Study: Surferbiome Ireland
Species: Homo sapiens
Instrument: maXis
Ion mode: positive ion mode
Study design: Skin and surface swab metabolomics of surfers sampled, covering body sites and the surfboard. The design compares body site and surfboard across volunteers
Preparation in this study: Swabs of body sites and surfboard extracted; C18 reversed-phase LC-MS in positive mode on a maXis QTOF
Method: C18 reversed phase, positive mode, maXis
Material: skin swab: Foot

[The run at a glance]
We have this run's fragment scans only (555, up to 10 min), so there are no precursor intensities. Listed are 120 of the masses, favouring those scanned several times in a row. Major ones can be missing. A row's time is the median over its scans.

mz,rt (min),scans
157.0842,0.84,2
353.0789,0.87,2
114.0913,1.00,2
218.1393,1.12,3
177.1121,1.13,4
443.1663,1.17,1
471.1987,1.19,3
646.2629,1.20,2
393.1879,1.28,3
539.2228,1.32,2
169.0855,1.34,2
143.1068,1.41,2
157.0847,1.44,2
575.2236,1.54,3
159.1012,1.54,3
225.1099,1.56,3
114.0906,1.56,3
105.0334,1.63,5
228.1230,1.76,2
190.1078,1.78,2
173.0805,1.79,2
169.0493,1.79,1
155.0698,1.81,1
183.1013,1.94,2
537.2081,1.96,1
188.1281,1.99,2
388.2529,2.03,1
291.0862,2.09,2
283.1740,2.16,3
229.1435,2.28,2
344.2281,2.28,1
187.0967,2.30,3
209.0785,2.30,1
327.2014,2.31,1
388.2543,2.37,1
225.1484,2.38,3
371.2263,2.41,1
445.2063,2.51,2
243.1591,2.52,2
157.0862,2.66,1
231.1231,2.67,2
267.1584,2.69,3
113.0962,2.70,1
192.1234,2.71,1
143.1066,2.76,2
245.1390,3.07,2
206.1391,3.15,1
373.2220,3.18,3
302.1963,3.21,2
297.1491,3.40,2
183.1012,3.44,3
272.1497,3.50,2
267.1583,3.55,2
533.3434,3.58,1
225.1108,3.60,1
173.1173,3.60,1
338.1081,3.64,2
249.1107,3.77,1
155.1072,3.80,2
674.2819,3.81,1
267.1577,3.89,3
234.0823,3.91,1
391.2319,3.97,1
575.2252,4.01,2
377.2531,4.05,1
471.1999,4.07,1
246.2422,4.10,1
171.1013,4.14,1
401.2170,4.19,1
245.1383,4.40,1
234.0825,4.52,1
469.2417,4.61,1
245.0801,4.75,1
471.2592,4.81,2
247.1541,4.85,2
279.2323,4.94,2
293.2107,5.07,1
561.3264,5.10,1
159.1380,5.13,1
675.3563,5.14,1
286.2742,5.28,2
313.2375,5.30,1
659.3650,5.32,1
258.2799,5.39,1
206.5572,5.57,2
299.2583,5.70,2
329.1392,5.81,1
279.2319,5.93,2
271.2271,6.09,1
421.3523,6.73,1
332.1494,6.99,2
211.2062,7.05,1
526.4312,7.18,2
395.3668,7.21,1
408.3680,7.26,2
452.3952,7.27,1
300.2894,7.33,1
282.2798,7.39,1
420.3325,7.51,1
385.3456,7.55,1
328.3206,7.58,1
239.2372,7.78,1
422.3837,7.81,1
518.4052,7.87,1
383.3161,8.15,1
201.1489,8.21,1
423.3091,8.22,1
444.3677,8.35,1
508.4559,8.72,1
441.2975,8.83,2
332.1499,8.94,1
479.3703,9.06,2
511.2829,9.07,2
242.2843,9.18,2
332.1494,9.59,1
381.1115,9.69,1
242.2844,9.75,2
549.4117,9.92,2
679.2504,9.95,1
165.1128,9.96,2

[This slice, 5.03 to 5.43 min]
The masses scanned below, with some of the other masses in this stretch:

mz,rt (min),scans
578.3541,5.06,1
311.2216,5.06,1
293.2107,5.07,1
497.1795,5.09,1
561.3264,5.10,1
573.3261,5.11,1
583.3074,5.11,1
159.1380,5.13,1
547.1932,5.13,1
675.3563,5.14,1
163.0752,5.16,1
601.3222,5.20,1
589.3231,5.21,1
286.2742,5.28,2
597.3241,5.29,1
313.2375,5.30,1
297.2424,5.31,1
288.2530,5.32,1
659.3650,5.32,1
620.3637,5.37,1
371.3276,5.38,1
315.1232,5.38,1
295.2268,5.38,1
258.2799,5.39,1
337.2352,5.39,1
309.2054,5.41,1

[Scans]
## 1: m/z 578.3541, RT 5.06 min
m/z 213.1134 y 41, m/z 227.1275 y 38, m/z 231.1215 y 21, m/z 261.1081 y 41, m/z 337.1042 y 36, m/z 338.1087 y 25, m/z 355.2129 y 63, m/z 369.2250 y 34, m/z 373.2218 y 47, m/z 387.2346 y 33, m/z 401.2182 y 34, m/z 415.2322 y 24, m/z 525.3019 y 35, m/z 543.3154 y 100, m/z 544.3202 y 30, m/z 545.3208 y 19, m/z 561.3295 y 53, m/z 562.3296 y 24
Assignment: Ion formula C28H52NO11+; adduct and structure open. Confidence 0.93.
Peak assignments:
  561.3295 = C28H49O11+ loss of NH3
  543.3154 = C28H47O10+ loss of H2O + NH3
  415.2322 = C21H35O8+
  401.2182 = C20H33O8+
  373.2218 = C19H33O7+
  369.2250 = C20H33O6+
  355.2129 = C19H31O6+
  338.1087 = C12H20NO10+
  231.1215 = C11H19O5+
  227.1275 = C12H19O4+
  213.1134 = C11H17O4+

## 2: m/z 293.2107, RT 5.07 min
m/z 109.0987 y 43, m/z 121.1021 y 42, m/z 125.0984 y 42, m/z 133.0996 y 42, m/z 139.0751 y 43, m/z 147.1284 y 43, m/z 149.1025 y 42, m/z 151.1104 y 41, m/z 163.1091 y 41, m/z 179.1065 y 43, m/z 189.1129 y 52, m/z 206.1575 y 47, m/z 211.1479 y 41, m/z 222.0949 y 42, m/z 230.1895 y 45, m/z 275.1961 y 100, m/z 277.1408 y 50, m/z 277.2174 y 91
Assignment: Ion formula probably C18H29O3+. This scan alone may not settle the call. Some main peaks are unassigned, so the spectrum may be mixed.

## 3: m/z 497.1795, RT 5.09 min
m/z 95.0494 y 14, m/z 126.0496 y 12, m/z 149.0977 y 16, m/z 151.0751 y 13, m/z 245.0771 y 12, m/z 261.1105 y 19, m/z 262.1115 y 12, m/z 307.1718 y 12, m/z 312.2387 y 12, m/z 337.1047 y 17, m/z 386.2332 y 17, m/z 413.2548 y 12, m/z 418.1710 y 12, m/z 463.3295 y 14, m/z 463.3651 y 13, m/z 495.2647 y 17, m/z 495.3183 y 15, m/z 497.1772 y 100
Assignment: Ion formula probably C25H30NaO9+. Another ion of the same compound would help confirm this.

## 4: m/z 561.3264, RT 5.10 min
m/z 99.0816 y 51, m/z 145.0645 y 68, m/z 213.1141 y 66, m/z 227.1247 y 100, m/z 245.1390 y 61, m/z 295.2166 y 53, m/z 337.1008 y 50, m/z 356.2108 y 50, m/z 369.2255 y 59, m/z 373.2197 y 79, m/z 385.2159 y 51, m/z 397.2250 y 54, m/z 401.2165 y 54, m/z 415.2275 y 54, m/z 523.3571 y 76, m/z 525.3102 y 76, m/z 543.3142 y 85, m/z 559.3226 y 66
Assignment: Ion formula probably C28H49O11+. This scan alone may not settle the call.

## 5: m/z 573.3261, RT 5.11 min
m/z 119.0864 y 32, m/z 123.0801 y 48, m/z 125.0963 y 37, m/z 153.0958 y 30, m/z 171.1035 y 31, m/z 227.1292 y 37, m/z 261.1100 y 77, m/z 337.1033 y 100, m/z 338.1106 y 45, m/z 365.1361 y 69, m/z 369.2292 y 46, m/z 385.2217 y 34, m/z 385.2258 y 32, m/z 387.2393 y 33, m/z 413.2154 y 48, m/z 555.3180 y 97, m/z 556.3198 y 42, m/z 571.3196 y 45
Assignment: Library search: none. No confident formula. Low-mass fragments fit 125.0963 C8H13O+, 119.0864 C9H11+.

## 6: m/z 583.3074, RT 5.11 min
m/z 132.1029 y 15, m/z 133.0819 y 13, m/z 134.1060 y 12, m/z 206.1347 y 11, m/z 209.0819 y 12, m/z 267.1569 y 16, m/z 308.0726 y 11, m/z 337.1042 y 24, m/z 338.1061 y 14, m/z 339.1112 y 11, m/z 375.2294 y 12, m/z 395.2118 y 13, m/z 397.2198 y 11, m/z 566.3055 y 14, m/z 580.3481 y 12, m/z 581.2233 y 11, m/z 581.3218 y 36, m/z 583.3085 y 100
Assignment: Ion formula probably C28H48NaO11+. Another ion of the same compound would help confirm this.

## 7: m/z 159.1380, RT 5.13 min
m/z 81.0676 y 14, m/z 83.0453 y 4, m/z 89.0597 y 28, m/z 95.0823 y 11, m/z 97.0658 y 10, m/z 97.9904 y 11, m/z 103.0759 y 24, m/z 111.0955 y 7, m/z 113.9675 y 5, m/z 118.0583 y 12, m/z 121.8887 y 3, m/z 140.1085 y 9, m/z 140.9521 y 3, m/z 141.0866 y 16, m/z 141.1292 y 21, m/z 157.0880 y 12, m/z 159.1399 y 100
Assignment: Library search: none. No confident formula. Losses from the precursor: C4H8 to 103.0759. Low-mass fragments fit 103.0759 C5H11O2+, 89.0597 C4H9O2+.

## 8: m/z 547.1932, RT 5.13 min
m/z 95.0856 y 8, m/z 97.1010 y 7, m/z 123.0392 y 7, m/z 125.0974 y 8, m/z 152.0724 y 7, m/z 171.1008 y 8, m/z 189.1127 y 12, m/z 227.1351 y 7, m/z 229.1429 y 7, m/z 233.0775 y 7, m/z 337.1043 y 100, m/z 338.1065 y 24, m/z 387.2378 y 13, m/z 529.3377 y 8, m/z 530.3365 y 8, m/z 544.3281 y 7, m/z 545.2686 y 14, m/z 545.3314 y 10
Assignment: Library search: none. No confident formula. Low-mass fragments fit 97.1010 C7H13+, 95.0856 C7H11+.

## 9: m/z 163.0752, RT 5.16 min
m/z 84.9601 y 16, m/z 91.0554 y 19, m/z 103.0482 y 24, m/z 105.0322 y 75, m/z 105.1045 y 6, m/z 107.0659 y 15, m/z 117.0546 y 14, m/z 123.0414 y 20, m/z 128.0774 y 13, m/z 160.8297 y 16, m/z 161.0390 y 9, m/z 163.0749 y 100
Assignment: Ion formula C10H11O2+; adduct and structure open. This scan alone may not settle the call.

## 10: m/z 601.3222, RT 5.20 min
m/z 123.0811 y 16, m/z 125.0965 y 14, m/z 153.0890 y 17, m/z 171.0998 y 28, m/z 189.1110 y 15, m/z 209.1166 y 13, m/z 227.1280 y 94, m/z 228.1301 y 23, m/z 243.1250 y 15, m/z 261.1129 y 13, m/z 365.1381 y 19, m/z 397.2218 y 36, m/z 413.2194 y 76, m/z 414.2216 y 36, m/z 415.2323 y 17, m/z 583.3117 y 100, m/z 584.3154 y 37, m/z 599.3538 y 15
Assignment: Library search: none. No confident formula. Losses from the precursor: H2O to 583.3117. Low-mass fragments fit 125.0965 C8H13O+, 123.0811 C8H11O+.

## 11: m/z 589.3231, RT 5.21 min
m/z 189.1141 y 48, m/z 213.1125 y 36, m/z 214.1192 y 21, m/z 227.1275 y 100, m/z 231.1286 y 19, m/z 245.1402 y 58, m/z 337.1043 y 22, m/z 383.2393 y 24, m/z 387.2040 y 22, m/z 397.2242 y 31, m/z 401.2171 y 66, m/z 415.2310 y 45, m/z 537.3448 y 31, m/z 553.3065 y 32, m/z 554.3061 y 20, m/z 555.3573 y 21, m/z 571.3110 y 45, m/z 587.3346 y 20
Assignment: Ion formula C29H49O12+; adduct and structure open. This scan alone may not settle the call.

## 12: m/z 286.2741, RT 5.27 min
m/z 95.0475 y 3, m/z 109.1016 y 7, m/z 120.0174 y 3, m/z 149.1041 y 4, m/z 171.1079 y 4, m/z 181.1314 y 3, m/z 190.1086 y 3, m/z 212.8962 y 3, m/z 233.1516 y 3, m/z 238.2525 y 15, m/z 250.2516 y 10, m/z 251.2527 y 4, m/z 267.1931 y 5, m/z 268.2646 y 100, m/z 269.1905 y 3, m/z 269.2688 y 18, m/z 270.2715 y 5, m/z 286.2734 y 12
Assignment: Ion formula C17H36NO2+; adduct and structure open. This scan alone may not settle the call. Confidence 0.98.
Peak assignments:
  286.2734 = precursor
  268.2646 = C17H34NO+ loss of H2O
  250.2516 = C17H32N+ loss of 2 H2O
  238.2525 = C16H32N+ loss of CH4O2
  109.1016 = C8H13+

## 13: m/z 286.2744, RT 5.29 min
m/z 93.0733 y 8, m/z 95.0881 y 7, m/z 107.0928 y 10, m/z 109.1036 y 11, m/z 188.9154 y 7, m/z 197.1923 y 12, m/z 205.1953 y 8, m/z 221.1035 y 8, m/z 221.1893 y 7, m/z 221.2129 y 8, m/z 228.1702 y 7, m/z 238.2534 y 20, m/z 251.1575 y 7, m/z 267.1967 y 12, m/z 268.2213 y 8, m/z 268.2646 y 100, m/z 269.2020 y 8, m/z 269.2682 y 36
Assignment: Ion formula C17H36NO2+; adduct and structure open. Confidence 1.00.
Peak assignments:
  268.2646 = C17H34NO+ loss of H2O
  238.2534 = C16H32N+ loss of CH4O2
  205.1953 = C15H25+

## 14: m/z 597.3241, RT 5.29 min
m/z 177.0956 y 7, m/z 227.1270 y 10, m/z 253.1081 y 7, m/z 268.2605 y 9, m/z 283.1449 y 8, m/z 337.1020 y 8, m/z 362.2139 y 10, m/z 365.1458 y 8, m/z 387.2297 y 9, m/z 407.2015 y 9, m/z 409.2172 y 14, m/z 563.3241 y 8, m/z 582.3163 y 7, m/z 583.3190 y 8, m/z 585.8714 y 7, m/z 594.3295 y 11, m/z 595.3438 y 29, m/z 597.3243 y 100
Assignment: Ion formula probably C29H50NaO11+. This scan alone may not settle the call.

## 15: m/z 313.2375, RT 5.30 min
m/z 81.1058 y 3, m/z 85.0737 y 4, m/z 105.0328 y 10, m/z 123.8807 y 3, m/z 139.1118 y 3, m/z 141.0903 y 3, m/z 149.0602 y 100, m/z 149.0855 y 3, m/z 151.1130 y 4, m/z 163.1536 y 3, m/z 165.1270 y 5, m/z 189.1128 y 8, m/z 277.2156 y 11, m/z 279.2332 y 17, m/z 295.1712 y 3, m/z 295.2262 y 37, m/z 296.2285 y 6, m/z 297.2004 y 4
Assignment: Ion C18H33O4+, likely [M+H]+ of C18H32O4; structure open. Confidence 0.76.
Peak assignments:
  295.2262 = C18H31O3+ loss of H2O
  277.2156 = C18H29O2+ loss of 2 H2O
  189.1128 = C9H17O4+
  165.1270 = C11H17O+
  149.0602 = C9H9O2+
  105.0328 = C7H5O+

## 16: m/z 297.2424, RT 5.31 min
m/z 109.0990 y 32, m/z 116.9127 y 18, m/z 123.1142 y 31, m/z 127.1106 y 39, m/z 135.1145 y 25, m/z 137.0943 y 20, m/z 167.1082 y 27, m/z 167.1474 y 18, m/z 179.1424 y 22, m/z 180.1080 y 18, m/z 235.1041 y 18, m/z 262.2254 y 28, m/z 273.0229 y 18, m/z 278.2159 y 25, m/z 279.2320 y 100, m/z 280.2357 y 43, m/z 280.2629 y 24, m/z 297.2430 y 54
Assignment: Ion formula C18H33O3+; adduct and structure open. Some main peaks are unassigned, so the spectrum may be mixed.

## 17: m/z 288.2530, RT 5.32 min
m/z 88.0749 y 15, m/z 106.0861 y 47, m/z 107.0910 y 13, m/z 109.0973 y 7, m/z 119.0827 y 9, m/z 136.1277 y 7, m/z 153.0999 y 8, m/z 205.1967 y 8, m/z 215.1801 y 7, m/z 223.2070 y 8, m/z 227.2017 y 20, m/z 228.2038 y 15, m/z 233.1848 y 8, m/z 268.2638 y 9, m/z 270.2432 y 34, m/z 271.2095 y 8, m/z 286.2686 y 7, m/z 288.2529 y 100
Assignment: [M+H]+ of C16H33NO3; a weak lead is Lauryl diethanolamide, CCCCCCCCCCCC(=O)N(CCO)CCO or something close to it.

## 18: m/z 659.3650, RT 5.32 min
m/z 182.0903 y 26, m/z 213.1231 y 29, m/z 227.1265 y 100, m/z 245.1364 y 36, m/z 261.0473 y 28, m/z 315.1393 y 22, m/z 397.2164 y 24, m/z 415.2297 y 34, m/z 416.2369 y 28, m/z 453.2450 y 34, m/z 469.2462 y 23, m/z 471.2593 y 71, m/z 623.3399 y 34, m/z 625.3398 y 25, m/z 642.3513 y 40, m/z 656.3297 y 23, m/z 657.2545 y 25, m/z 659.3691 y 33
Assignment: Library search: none. No confident formula. Losses from the precursor: 2 H2O to 623.3399.

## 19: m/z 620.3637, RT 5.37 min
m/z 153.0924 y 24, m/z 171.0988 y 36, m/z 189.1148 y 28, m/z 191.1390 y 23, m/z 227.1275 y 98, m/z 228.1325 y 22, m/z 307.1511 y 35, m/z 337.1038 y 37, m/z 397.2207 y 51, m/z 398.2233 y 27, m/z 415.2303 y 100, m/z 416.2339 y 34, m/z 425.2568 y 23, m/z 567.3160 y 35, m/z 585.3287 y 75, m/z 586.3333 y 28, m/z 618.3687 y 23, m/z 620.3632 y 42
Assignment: Ion formula C30H54NO12+; adduct and structure open. This scan alone may not settle the call.

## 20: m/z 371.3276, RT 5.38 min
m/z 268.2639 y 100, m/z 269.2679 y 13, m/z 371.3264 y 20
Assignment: Ion formula C21H43N2O3+; adduct and structure open. Confidence 0.99.
Peak assignments:
  371.3264 = precursor
  268.2639 = C17H34NO+

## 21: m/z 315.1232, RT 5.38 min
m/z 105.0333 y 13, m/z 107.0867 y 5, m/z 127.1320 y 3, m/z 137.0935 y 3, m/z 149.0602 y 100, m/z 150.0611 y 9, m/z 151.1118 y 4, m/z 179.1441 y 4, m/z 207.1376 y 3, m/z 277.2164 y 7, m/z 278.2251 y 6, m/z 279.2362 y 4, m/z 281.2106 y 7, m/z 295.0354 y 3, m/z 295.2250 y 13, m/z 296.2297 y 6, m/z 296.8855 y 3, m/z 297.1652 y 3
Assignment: Ion C18H19O5+, likely [M+H]+ of C18H18O5; structure open. Confidence 0.90.
Peak assignments:
  151.1118 = C10H15O+
  149.0602 = C9H9O2+
  105.0333 = C7H5O+
Ranked candidates for C18H18O5 [M+H]+:
  0.34 Diethylene glycol dibenzoate, O=C(OCCOCCOC(=O)c1ccccc1)c1ccccc1
  0.66 other

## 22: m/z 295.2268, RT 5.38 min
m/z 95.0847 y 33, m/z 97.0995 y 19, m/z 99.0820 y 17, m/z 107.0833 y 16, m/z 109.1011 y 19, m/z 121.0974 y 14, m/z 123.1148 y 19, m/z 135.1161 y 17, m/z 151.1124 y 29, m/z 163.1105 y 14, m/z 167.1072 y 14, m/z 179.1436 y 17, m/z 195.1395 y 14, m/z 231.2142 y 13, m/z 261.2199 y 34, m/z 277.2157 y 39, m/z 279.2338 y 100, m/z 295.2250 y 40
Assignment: Elutes with scan 15, and together they fit one molecule, C18H32O4, as [M+H]+ there and [M+H-H2O]+ here. So this ion is probably C18H31O3+.

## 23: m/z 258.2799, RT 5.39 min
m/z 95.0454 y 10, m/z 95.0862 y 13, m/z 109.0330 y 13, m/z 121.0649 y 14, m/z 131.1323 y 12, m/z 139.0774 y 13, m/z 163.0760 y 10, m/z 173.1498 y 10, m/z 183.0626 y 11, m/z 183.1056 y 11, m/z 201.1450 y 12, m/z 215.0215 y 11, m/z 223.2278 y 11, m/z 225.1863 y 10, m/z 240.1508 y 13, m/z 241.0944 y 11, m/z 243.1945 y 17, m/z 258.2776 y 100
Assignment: Ion formula probably C16H36NO+. Some main peaks are unassigned, so the spectrum may be mixed.

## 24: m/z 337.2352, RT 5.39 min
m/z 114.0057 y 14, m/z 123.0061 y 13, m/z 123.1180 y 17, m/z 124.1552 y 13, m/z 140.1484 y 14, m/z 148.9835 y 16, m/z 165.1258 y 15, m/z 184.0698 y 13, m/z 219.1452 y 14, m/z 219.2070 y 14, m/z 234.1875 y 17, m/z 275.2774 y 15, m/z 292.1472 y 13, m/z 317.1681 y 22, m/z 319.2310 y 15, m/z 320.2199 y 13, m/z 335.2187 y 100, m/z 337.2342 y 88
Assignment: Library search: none. No confident formula.

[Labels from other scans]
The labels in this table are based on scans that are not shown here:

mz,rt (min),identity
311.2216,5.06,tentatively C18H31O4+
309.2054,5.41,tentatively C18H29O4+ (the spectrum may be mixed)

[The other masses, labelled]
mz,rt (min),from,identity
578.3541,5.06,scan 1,C28H52NO11+
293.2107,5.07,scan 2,tentatively C18H29O3+ (the spectrum may be mixed)
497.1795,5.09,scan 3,tentatively C25H30NaO9+
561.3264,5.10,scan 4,tentatively C28H49O11+
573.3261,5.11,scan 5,unknown
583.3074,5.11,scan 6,tentatively C28H48NaO11+
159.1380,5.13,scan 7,unknown
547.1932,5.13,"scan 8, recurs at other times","unknown (perhaps background, or a peak's tail)"
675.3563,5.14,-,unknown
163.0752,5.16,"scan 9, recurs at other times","probably C10H11O2+ (perhaps background, or a peak's tail)"
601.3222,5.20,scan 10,unknown
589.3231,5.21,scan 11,probably C29H49O12+
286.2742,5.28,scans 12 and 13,probably C17H36NO2+
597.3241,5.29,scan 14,tentatively C29H50NaO11+
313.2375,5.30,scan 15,probably C18H32O4 [M+H]+
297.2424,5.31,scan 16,probably C18H33O3+ (the spectrum may be mixed)
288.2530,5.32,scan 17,"tentatively Lauryl diethanolamide or an isomer, C16H33NO3 [M+H]+, usually a lab contaminant"
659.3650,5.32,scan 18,unknown
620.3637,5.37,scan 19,probably C30H54NO12+
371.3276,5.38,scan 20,C21H43N2O3+
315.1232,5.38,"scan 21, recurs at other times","probably C18H18O5 [M+H]+ (perhaps background, or a peak's tail)"
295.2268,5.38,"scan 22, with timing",probably [M+H-H2O]+ of the molecule that gives 313.2375 (C18H32O4)
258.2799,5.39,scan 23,tentatively C16H36NO+ (the spectrum may be mixed)
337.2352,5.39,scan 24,unknown

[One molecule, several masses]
- At 5.30 min, 2 masses probably come from one molecule, C18H32O4: 313.2375 [M+H]+ and 295.2268 [M+H-H2O]+.